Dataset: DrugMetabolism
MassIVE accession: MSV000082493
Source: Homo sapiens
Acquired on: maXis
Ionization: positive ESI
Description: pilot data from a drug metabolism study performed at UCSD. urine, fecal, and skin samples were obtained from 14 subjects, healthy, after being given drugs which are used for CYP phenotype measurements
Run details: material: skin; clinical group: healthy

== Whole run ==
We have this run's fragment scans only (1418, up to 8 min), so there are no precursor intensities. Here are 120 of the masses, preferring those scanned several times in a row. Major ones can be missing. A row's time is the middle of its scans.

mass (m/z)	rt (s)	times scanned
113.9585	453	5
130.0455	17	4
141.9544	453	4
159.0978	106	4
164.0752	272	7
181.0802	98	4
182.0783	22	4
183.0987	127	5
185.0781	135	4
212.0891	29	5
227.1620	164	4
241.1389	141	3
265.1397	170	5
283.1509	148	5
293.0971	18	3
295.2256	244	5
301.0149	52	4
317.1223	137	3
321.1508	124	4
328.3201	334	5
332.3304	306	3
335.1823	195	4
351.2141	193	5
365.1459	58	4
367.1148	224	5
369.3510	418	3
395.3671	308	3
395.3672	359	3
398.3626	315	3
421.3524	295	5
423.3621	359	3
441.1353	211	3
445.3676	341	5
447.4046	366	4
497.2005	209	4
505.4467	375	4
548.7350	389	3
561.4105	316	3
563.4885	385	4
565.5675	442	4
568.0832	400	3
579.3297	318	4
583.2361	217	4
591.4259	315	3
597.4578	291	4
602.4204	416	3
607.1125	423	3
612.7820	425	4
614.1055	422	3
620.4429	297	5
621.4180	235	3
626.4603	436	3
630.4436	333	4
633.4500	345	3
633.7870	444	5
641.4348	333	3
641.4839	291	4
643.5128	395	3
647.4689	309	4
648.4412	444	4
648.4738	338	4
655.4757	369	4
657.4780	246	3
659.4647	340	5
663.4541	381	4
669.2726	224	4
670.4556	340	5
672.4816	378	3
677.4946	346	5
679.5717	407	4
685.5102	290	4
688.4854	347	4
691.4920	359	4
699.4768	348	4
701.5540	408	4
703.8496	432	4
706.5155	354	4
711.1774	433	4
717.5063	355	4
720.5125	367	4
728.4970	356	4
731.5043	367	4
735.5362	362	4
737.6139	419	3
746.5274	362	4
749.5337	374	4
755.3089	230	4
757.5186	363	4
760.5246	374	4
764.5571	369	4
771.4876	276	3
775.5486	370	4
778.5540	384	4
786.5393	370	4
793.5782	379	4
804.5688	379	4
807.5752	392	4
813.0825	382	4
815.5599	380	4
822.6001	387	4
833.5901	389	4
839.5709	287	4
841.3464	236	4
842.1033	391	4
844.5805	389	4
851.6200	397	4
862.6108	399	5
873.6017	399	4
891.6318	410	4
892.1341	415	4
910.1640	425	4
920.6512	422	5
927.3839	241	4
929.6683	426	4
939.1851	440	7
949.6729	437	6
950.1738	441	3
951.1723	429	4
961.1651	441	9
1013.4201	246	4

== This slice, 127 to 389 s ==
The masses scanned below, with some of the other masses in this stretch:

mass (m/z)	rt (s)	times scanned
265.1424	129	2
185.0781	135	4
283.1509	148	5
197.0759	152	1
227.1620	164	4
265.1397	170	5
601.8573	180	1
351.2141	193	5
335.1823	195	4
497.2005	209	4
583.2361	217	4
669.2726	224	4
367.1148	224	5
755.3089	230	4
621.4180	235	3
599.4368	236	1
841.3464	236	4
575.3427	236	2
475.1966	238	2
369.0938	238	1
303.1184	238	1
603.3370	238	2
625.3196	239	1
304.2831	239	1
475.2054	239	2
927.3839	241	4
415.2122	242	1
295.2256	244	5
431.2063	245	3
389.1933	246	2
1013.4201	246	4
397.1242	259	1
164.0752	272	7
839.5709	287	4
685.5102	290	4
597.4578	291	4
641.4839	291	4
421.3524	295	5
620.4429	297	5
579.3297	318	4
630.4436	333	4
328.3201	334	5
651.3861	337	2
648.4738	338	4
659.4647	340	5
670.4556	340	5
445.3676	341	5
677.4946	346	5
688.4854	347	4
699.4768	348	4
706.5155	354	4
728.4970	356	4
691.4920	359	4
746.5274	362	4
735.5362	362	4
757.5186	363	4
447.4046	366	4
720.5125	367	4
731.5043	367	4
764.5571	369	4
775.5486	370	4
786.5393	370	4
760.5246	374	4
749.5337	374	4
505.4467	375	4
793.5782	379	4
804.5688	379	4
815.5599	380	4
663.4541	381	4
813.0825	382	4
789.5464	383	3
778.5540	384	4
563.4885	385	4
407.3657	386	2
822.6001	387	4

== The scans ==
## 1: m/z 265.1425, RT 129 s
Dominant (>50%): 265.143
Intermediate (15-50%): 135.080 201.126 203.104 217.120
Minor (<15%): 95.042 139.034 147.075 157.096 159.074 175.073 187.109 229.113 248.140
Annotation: Composition C15H21O4+; not identified further.

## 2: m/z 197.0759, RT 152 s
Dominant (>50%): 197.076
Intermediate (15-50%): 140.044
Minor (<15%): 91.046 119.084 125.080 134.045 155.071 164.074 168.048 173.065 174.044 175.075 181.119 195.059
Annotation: Formula: undetermined. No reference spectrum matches.

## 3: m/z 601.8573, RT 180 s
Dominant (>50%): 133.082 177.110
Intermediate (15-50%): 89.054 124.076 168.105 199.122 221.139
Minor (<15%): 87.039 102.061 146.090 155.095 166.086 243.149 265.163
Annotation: Low-mass fragments fit 146.090 C5H12N3O2+, 124.076 C7H10NO+. Formula: undetermined. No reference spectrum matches.

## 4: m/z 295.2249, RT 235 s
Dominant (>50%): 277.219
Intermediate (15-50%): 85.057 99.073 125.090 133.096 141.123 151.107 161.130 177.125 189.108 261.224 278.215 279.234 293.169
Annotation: Composition C18H31O3+; not identified further. This scan alone may not settle the call. Some main peaks are unassigned, so the spectrum may be mixed.

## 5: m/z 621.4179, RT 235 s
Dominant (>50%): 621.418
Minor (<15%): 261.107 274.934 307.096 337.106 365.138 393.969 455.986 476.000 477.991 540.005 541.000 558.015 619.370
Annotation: Best ion formula, uncertain: C30H62NaO11+. This ion alone may not settle the call.

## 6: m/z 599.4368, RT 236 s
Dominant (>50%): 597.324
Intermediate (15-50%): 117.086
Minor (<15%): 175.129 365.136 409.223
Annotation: Best ion formula, uncertain: C30H63O11+. This scan alone may not settle the call. Some main peaks are unassigned, so the spectrum may be mixed.

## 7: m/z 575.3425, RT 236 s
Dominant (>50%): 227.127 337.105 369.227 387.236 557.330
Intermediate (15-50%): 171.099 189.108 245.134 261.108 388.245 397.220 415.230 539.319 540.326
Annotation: Best ion formula, uncertain: C29H51O11+.
Assigned peaks:
  m/z 557.330 C29H49O10+ (loss of H2O)
  m/z 539.319 C29H47O9+ (loss of 2 H2O)
  m/z 415.230 C21H35O8+ (loss of C8H16O3)
  m/z 397.220 C21H33O7+ (loss of C8H18O4)
  m/z 387.236 C20H35O7+ (loss of C9H16O4)
  m/z 369.227 C20H33O6+
  m/z 227.127 C12H19O4+

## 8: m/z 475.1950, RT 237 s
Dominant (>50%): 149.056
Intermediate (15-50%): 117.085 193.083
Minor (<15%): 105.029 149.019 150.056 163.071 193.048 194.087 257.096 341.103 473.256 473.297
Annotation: Best ion formula, uncertain: C25H31O9+. This scan alone may not settle the call. Some main peaks are unassigned, so the spectrum may be mixed.

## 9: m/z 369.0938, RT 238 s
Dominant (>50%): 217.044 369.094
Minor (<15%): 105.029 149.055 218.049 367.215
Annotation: Best ion formula, uncertain: C18H18NaO7+. This scan alone may not settle the call.
Assigned peaks:
  m/z 369.094 C18H18NaO7+ (precursor)
  m/z 217.044 C10H10NaO4+ (loss of C8H8O3)
  m/z 149.055 C7H10NaO2+
  m/z 105.029 C5H6NaO+

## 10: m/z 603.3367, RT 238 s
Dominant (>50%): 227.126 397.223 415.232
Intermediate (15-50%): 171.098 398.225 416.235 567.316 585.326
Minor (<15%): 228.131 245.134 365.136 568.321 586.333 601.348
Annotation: Best ion formula, uncertain: C30H51O12+.
Assigned peaks:
  m/z 585.326 C30H49O11+ (loss of H2O)
  m/z 567.316 C30H47O10+ (loss of 2 H2O)
  m/z 415.232 C21H35O8+ (loss of C9H16O4)
  m/z 397.223 C21H33O7+
  m/z 227.126 C12H19O4+

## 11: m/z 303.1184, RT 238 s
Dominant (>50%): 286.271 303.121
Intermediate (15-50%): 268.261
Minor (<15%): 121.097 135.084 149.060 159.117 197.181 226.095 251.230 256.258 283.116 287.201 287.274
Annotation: Low-mass fragments fit 159.117 C12H15+. Formula: undetermined. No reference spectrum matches.

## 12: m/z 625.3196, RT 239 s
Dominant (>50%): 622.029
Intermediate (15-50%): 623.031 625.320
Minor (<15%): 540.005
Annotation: Best ion formula, uncertain: C30H50NaO12+. This ion alone may not settle the call. Some main peaks are unassigned, so the spectrum may be mixed.

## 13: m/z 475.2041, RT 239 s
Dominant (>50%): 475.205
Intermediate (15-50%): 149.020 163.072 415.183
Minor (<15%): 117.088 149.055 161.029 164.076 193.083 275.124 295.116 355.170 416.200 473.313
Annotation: Losses from the precursor: C2H4O2 to 415.183. Ranked ion formulas (unconfirmed): C19H31N4O10+ 0.09. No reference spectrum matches.

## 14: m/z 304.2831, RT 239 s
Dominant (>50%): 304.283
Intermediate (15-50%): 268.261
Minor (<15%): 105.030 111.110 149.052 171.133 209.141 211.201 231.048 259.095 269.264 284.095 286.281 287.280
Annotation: Best ion formula, uncertain: C17H38NO3+. This scan alone may not settle the call.

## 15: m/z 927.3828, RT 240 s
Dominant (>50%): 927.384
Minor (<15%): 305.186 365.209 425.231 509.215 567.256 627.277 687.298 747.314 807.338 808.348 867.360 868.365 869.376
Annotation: Losses from the precursor: C2H4O2 to 867.360, C6H12O6 to 747.314. Formula: undetermined. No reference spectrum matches.

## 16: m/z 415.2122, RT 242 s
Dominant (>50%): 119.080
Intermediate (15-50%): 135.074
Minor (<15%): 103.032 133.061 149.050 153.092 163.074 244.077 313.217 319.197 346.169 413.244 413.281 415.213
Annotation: Composition C24H31O6+; not identified further. This scan alone may not settle the call. Some main peaks are unassigned, so the spectrum may be mixed.

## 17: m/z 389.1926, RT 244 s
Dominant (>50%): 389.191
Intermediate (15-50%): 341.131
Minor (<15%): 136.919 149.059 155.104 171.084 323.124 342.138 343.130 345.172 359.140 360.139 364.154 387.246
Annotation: Best ion formula, uncertain: C20H30NaO6+. This scan alone may not settle the call.

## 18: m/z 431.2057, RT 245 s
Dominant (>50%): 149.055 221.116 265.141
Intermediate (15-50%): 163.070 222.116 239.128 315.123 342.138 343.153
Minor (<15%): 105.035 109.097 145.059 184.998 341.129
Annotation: Best ion formula, uncertain: C24H31O7+. This scan alone may not settle the call.
Assigned peaks:
  m/z 343.153 C20H23O5+ (loss of C4H8O2)
  m/z 315.123 C18H19O5+ (loss of C6H12O2)
  m/z 265.141 C15H21O4+ (loss of C9H10O3)
  m/z 239.128 C13H19O4+ (loss of C11H12O3)
  m/z 221.116 C13H17O3+
  m/z 105.035 C7H5O+

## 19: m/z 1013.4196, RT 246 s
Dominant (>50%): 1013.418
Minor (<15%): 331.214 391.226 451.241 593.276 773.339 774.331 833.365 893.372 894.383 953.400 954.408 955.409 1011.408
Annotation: Best ion formula, uncertain: C46H70NaO23+. This scan alone may not settle the call.
Assigned peaks:
  m/z 1013.418 C46H70NaO23+ (precursor)
  m/z 331.214 C17H31O6+

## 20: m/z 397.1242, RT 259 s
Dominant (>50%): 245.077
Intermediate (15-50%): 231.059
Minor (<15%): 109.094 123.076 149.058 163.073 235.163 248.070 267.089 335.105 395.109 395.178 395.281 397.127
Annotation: Best ion formula, uncertain: C20H22NaO7+. This scan alone may not settle the call.
Assigned peaks:
  m/z 397.127 C20H22NaO7+ (precursor)
  m/z 245.077 C12H14NaO4+ (loss of C8H8O3)
  m/z 163.073 C8H12NaO2+
  m/z 123.076 C6H12NaO+

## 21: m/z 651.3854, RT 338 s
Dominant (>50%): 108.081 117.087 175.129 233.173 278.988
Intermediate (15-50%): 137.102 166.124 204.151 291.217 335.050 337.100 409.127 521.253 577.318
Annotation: Low-mass fragments fit 166.124 C10H16NO+, 108.081 C7H10N+. Formula: undetermined. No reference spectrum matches.

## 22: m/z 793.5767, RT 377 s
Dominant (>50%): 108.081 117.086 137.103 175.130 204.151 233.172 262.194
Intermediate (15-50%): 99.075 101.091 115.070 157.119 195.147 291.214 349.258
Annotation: Composition C44H83NaO8P+; not identified further. This ion alone may not settle the call. Some main peaks are unassigned, so the spectrum may be mixed.

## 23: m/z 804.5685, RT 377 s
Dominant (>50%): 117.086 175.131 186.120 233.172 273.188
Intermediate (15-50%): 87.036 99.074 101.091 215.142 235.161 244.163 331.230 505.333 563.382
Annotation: Best ion formula, uncertain: C45H79N3O7P+. This ion alone may not settle the call.
Assigned peaks:
  m/z 505.333 C25H50N2O6P+
  m/z 244.163 C11H22N3O3+
  m/z 215.142 C15H19O+
  m/z 175.131 C9H19O3+

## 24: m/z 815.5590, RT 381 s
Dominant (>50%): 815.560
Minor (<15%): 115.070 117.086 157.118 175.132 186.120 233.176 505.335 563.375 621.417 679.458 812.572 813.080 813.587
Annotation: Best ion formula, uncertain: C46H81NaO8P+. This ion alone may not settle the call.

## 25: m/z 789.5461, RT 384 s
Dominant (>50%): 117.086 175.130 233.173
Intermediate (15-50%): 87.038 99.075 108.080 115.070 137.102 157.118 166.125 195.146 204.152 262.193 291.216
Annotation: Best ion formula, uncertain: C46H78O8P+. This ion alone may not settle the call. Some main peaks are unassigned, so the spectrum may be mixed.

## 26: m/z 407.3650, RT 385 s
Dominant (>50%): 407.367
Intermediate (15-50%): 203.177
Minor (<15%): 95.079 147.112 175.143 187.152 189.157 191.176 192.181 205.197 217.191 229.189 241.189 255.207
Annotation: Best ion formula, uncertain: C30H47+.

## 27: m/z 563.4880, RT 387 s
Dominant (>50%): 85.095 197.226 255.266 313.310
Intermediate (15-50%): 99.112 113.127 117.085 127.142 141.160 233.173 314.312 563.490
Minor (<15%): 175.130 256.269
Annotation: Ion C32H67O7+, likely [M+H]+ of C32H66O7; structure open.

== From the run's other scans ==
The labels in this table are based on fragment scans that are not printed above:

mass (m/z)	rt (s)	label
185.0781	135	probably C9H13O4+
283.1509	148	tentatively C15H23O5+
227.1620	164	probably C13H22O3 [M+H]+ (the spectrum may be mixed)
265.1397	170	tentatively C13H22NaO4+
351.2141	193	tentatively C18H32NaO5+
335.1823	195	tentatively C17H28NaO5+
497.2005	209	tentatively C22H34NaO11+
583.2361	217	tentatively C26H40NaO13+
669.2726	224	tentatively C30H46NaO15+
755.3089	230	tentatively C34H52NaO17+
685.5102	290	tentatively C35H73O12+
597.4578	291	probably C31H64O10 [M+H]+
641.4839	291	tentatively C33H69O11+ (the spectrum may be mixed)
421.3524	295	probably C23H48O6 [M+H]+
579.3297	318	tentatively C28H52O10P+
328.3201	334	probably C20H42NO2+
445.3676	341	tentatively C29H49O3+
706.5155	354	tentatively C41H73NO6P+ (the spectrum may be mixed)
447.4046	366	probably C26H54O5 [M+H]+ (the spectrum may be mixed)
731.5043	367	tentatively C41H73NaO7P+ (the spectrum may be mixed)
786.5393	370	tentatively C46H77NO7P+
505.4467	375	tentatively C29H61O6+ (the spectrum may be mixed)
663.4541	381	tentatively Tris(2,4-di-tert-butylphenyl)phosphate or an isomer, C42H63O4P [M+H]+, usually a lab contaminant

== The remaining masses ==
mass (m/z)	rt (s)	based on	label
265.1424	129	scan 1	probably C15H21O4+
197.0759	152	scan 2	unknown
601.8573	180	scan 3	unknown
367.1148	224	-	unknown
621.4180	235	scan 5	tentatively C30H62NaO11+
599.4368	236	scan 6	tentatively C30H63O11+ (the spectrum may be mixed)
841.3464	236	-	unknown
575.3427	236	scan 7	tentatively C29H51O11+
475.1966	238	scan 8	tentatively C25H31O9+ (the spectrum may be mixed)
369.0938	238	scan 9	tentatively C18H18NaO7+
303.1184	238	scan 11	unknown
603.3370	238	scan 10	tentatively C30H51O12+
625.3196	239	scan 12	tentatively C30H50NaO12+ (the spectrum may be mixed)
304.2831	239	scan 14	tentatively C17H38NO3+
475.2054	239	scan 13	unknown
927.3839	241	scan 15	unknown
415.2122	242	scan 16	probably C24H31O6+ (the spectrum may be mixed)
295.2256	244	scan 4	probably C18H31O3+ (the spectrum may be mixed)
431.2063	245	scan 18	tentatively C24H31O7+
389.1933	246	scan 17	tentatively C20H30NaO6+
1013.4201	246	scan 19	tentatively C46H70NaO23+
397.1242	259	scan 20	tentatively C20H22NaO7+
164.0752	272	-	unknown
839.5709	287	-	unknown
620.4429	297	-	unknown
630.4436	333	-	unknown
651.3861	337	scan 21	unknown
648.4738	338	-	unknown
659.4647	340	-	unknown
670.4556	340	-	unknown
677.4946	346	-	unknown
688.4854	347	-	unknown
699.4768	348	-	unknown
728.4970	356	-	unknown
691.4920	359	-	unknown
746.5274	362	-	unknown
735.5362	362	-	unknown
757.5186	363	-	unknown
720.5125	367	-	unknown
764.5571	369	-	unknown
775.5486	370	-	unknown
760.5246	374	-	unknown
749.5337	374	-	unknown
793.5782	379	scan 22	probably C44H83NaO8P+ (the spectrum may be mixed)
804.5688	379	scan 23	tentatively C45H79N3O7P+
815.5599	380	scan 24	tentatively C46H81NaO8P+
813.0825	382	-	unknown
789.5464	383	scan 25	tentatively C46H78O8P+ (the spectrum may be mixed)
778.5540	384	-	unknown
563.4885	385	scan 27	probably C32H66O7 [M+H]+
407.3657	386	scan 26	tentatively C30H47+
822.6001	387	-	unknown